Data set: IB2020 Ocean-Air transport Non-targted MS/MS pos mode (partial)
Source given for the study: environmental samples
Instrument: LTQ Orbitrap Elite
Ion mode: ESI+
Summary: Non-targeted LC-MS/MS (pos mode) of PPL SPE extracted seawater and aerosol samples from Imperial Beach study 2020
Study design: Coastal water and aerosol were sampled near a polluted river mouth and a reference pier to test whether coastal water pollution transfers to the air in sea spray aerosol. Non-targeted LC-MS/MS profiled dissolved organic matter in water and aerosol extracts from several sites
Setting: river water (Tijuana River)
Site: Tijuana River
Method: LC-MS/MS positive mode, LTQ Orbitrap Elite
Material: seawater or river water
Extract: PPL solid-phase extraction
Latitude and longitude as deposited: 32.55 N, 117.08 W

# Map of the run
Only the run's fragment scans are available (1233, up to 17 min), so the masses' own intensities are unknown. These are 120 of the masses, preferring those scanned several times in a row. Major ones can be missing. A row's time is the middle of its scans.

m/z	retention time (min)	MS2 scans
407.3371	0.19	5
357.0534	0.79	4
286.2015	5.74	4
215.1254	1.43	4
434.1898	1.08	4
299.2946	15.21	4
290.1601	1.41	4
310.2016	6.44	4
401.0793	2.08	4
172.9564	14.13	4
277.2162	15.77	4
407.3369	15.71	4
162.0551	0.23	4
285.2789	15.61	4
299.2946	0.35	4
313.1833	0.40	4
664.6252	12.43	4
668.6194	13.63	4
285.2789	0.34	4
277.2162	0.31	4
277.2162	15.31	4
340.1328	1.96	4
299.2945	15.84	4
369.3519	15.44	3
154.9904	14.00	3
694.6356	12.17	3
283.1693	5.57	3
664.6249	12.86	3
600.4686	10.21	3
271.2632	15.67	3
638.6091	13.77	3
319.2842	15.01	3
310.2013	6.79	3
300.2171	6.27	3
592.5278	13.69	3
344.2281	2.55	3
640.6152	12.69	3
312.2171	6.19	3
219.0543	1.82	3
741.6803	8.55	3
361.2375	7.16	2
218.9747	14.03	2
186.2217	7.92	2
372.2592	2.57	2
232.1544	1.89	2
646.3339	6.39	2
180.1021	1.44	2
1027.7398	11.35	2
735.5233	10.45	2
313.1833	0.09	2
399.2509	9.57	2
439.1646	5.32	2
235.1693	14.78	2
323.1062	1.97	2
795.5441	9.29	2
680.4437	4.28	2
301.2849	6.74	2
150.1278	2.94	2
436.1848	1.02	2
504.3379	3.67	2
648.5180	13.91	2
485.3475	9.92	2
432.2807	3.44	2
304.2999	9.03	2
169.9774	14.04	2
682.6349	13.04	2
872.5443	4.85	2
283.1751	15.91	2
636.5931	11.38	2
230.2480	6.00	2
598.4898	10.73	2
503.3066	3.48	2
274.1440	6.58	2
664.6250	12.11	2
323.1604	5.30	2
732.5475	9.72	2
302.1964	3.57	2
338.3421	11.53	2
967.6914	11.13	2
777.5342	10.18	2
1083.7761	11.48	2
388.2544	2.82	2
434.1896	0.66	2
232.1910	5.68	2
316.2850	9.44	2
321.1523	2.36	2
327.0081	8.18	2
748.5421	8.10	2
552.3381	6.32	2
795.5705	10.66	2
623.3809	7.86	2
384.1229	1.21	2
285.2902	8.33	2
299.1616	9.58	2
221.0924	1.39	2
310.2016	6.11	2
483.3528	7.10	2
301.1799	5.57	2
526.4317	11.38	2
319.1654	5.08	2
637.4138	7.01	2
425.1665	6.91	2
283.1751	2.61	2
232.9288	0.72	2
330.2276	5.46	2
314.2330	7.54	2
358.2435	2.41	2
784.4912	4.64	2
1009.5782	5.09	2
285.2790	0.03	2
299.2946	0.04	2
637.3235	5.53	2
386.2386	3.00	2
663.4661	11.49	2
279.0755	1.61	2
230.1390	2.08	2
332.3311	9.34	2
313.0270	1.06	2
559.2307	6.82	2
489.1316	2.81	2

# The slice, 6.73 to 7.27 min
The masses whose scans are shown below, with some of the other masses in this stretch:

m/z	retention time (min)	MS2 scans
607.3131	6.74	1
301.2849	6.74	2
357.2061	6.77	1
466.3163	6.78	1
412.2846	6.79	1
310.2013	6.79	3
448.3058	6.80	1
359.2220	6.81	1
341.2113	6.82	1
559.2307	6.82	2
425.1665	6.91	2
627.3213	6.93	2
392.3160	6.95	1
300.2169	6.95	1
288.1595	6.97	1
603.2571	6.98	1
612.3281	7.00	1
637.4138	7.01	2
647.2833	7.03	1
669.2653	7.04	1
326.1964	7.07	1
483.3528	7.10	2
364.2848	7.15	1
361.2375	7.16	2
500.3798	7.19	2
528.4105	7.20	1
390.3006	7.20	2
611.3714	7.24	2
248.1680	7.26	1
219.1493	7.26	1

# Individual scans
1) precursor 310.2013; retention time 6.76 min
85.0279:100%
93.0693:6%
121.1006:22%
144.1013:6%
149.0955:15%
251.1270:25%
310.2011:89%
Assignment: acylcarnitine; CAR 10:3; C17H27NO4; [M+H]+. Double-bond position and branching are not determined.
Annotated peaks:
m/z 85.0279 C4H5O2+
m/z 93.0693 C7H9+
m/z 121.1006 C9H13+
m/z 144.1013 C7H14NO2+
m/z 149.0955 C10H13O+
m/z 251.1270 C14H19O4+
m/z 310.2011 precursor

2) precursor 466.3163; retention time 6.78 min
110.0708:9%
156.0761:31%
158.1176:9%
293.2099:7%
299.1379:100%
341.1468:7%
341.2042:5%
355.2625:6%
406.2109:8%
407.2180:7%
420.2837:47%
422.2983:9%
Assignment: Tentative composition C26H44NO6+. A better scan would help confirm this.

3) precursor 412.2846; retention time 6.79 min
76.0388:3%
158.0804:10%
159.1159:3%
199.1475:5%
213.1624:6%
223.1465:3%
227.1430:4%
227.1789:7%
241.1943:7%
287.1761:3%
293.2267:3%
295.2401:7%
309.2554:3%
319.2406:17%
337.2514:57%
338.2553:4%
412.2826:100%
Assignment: Likely formula C26H41NO5 ([M+H-2H2O]+, ion C26H38NO3+). (p = 0.93).
Annotated peaks:
m/z 76.0388 C2H6NO2+
m/z 158.0804 C7H12NO3+
m/z 159.1159 C12H15+
m/z 199.1475 C15H19+
m/z 213.1624 C16H21+
m/z 223.1465 C17H19+
m/z 227.1430 C16H19O+
m/z 227.1789 C17H23+
m/z 241.1943 C18H25+
m/z 295.2401 C22H31+
m/z 309.2554 C23H33+
m/z 319.2406 C24H31+
m/z 337.2514 C24H33O+
m/z 412.2826 precursor

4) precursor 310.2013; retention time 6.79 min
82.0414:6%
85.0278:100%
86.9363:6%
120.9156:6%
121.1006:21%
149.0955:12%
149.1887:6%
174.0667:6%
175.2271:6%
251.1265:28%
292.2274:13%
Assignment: Ion formula C17H28NO4+; adduct and structure open. (p = 1.00). Class: Fatty Acyls.
Annotated peaks:
m/z 85.0278 C4H5O2+
m/z 121.1006 C9H13+
m/z 149.0955 C10H13O+
m/z 251.1265 C14H19O4+

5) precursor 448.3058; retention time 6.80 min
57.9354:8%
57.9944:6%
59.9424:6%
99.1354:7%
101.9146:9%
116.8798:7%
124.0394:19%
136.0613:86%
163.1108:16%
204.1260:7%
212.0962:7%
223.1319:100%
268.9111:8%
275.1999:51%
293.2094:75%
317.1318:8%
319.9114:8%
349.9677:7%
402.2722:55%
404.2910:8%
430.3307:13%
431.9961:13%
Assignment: Tentative composition C26H42NO5+. (p = 0.89).
Annotated peaks:
m/z 124.0394 C6H6NO2+
m/z 163.1108 C11H15O+
m/z 223.1319 C13H19O3+
m/z 275.1999 C18H27O2+
m/z 293.2094 C18H29O3+

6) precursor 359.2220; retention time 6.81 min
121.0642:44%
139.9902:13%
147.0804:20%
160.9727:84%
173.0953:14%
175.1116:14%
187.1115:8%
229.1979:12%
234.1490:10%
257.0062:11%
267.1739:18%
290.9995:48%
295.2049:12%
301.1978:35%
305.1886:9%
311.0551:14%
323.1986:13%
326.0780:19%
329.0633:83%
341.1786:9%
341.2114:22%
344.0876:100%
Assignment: Likely formula C22H30O4 ([M+H]+, ion C22H31O4+).

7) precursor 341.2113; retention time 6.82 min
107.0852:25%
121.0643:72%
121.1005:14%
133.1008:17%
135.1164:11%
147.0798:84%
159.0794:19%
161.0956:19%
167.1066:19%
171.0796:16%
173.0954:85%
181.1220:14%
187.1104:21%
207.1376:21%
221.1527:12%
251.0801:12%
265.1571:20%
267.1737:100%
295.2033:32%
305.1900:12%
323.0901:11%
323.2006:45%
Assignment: Comes out with scan 6, and together they fit one molecule, C22H30O4, as [M+H]+ there and [M+H-H2O]+ here. The ion is then C22H29O3+.
Annotated peaks:
m/z 107.0852 C8H11+
m/z 121.0643 C8H9O+
m/z 121.1005 C9H13+
m/z 133.1008 C10H13+
m/z 135.1164 C10H15+
m/z 147.0798 C10H11O+
m/z 159.0794 C11H11O+
m/z 161.0956 C11H13O+
m/z 167.1066 C10H15O2+
m/z 171.0796 C12H11O+
m/z 173.0954 C12H13O+
m/z 181.1220 C11H17O2+
m/z 187.1104 C13H15O+
m/z 207.1376 C13H19O2+
m/z 221.1527 C14H21O2+
m/z 265.1571 C19H21O+
m/z 267.1737 C19H23O+
m/z 295.2033 C21H27O+

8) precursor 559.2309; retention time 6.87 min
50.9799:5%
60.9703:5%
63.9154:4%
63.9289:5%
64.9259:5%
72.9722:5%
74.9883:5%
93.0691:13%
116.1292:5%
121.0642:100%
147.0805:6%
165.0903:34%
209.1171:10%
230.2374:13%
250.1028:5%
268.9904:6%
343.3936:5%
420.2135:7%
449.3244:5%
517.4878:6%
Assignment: Likely formula C26H39O11P ([M+H]+, ion C26H40O11P+). (p = 0.77).
Chance of each structure for C26H39O11P [M+H]+:
O=P(O)(OCCOCCOCCOCCOc1ccccc1)OCCOCCOCCOc1ccccc1 (in silico), p=0.16
something else, p=0.84
Annotated peaks:
m/z 93.0691 C7H9+
m/z 121.0642 C8H9O+
m/z 147.0805 C10H11O+
m/z 165.0903 C10H13O2+
m/z 209.1171 C12H17O3+

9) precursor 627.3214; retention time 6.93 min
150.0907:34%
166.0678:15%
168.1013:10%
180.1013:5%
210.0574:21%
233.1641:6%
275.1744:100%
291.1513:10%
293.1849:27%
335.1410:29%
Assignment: Likely formula C33H46N4O6S ([M+H]+, ion C33H47N4O6S+). (p = 0.79).
Annotated peaks:
m/z 150.0907 C9H12NO+
m/z 166.0678 C9H12NS+
m/z 168.1013 C9H14NO2+
m/z 180.1013 C10H14NO2+
m/z 210.0574 C10H12NO2S+
m/z 233.1641 C14H21N2O+
m/z 275.1744 C16H23N2O2+
m/z 291.1513 C16H23N2OS+
m/z 293.1849 C16H25N2O3+

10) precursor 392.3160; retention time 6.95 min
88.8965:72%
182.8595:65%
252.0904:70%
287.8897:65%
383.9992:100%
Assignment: Tentative composition C24H42NO3+.

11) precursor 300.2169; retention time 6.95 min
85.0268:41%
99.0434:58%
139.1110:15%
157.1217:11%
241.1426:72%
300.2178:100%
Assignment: Lipid: CAR 9:1 (C16H29NO4, [M+H]+). The chain is known only by its carbons and double bonds.
Annotated peaks:
m/z 99.0434 C5H7O2+
m/z 139.1110 C9H15O+
m/z 157.1217 C9H17O2+
m/z 241.1426 C13H21O4+
m/z 300.2178 precursor

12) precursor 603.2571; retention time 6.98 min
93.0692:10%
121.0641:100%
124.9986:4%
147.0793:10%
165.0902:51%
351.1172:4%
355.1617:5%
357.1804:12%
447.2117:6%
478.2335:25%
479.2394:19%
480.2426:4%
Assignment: Likely formula C28H43O12P ([M+H]+, ion C28H44O12P+). (p = 0.76).
Chance of each structure for C28H43O12P [M+H]+:
O=P(O)(OCCOCCOCCOCCOc1ccccc1)OCCOCCOCCOCCOc1ccccc1 (in silico), p=0.19
something else, p=0.81
Annotated peaks:
m/z 93.0692 C7H9+
m/z 121.0641 C8H9O+
m/z 124.9986 C2H6O4P+
m/z 147.0793 C10H11O+
m/z 165.0902 C10H13O2+
m/z 357.1804 C18H30O5P+
m/z 447.2117 C21H36O8P+
m/z 479.2394 C22H40O9P+

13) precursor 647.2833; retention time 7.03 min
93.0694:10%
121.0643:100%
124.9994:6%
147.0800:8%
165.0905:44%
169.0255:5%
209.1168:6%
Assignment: Tentative composition C30H48O13P+. (p = 0.50).
Chance of each structure for C30H47O13P [M+H]+:
O=P(O)(OCCOCCOCCOCCOCCOc1ccccc1)OCCOCCOCCOCCOc1ccccc1 (in silico), p=0.14
something else, p=0.86
Annotated peaks:
m/z 93.0694 C7H9+
m/z 121.0643 C8H9O+
m/z 124.9994 C2H6O4P+
m/z 147.0800 C10H11O+
m/z 165.0905 C10H13O2+
m/z 169.0255 C4H10O5P+
m/z 209.1168 C12H17O3+

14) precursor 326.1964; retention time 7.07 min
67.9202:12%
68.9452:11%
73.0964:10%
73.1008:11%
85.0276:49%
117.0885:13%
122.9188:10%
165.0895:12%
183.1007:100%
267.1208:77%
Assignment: Tentative composition C17H28NO5+. (p = 0.88).
Annotated peaks:
m/z 73.1008 C5H13+
m/z 85.0276 C4H5O2+
m/z 165.0895 C10H13O2+
m/z 183.1007 C10H15O3+
m/z 267.1208 C14H19O5+

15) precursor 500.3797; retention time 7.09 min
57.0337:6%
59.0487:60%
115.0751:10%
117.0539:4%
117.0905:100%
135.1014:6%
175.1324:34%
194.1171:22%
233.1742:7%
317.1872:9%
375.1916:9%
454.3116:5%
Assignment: Ion formula C24H54NO9+; adduct and structure open. (p = 0.99). Class: Organooxygen compounds.
Annotated peaks:
m/z 57.0337 C3H5O+
m/z 59.0487 C3H7O+
m/z 115.0751 C6H11O2+
m/z 117.0539 C5H9O3+
m/z 117.0905 C6H13O2+
m/z 135.1014 C6H15O3+
m/z 175.1324 C9H19O3+
m/z 194.1171 C11H16NO2+
m/z 233.1742 C12H25O4+

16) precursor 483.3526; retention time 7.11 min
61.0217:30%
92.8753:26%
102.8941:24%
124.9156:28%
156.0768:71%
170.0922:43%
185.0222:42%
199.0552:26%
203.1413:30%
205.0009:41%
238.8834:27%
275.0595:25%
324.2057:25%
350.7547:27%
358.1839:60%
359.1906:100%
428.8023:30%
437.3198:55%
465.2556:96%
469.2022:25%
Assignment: Tentative composition C24H51O9+. A better scan would help confirm this.

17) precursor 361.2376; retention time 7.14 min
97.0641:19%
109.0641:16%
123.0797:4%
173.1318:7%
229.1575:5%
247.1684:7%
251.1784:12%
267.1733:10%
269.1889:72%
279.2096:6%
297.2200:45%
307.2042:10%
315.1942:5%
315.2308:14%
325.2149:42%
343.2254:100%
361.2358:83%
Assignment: Likely formula C22H32O4 ([M+H]+, ion C22H33O4+). (p = 0.99). Class: Steroids and steroid derivatives.
Chance of each structure for C22H32O4 [M+H]+:
9alpha-hydroxy-3-oxo-23,24-bisnorchol-4-en-22-oate, CC(C(=O)O)C1CCC2C3CCC4=CC(=O)CCC4(C)C3(O)CCC12C, p=0.10
CC(C(=O)O)C1CC2=CC(=O)CCC2(C)C2CCC3(C)C(O)CCC3C12, p=0.03
something else, p=0.87
Annotated peaks:
m/z 97.0641 C6H9O+
m/z 109.0641 C7H9O+
m/z 123.0797 C8H11O+
m/z 173.1318 C13H17+
m/z 229.1575 C16H21O+
m/z 247.1684 C16H23O2+
m/z 251.1784 C19H23+
m/z 267.1733 C19H23O+
m/z 269.1889 C19H25O+
m/z 279.2096 C21H27+
m/z 297.2200 C21H29O+
m/z 307.2042 C22H27O+
m/z 315.1942 C20H27O3+
m/z 315.2308 C21H31O2+
m/z 325.2149 C22H29O2+
m/z 343.2254 C22H31O3+
m/z 361.2358 precursor

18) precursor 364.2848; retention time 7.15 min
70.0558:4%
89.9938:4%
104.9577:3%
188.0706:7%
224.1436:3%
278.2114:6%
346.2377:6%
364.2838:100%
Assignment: Tentative composition C22H38NO3+.

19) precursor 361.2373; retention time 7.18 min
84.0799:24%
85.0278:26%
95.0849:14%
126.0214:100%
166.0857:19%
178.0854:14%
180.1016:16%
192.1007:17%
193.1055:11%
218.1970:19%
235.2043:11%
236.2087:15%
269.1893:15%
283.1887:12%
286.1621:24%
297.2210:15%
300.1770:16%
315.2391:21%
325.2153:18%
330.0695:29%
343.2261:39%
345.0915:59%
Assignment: Neutral losses: H2O to 343.2261, 2 H2O to 325.2153, C6H6 to 283.1887. Low-mass fragments fit 95.0849 C7H11+, 85.0278 C4H5O2+, 84.0799 C5H10N+. Commonly read as 84.0799 (lysine or pipecolate immonium), though other structures fit.

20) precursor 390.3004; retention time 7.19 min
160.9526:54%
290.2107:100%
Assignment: Likely formula C24H39NO3 ([M+H]+, ion C24H40NO3+). (p = 0.74). Class: Steroids and steroid derivatives. A better scan would help confirm this.
Annotated peaks:
m/z 290.2107 C18H28NO2+

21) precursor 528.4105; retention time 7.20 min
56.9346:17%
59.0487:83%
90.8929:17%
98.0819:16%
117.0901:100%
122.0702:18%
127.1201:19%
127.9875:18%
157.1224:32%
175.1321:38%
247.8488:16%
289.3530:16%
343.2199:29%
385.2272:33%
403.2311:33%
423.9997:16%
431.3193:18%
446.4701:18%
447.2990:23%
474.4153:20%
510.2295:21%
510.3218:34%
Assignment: Ion formula C26H58NO9+; adduct and structure open. A better scan would help confirm this.

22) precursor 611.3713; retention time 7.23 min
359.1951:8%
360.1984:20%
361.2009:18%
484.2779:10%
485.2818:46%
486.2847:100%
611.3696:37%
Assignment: Tentative composition C35H56KO6+. This ion alone may not settle the call. Much of the strong signal is not assigned to this ion.

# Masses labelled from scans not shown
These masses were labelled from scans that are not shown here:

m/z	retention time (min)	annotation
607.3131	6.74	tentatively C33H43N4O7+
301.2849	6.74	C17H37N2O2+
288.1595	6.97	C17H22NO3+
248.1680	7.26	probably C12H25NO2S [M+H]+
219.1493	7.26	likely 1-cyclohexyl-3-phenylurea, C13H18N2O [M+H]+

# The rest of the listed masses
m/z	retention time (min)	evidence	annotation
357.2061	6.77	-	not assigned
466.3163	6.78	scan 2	tentatively C26H44NO6+
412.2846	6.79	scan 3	probably C26H41NO5 [M+H-2H2O]+
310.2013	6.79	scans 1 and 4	CAR 10:3, C17H27NO4 [M+H]+
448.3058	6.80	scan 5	tentatively C26H42NO5+
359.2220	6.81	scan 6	probably C22H30O4 [M+H]+
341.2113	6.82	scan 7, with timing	probably [M+H-H2O]+ of the molecule that gives 359.2220 (C22H30O4)
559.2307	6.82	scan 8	probably C26H39O11P [M+H]+
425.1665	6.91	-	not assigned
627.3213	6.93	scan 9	probably C33H46N4O6S [M+H]+
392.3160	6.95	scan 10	tentatively C24H42NO3+
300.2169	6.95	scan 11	CAR 9:1, C16H29NO4 [M+H]+
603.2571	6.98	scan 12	probably C28H43O12P [M+H]+
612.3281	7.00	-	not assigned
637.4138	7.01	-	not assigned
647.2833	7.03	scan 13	tentatively C30H48O13P+
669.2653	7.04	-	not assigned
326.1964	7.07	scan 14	tentatively C17H28NO5+
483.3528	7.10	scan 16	tentatively C24H51O9+
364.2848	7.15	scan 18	tentatively C22H38NO3+
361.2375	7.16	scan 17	probably C22H32O4 [M+H]+
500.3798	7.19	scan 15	C24H54NO9+
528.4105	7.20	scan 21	probably C26H58NO9+
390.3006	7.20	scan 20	probably C24H39NO3 [M+H]+
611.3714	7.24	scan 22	tentatively C35H56KO6+ (the spectrum may be mixed)

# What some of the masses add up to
- At 6.81 min, 2 masses probably come from one molecule, C22H30O4: 359.2220 [M+H]+ and 341.2113 [M+H-H2O]+.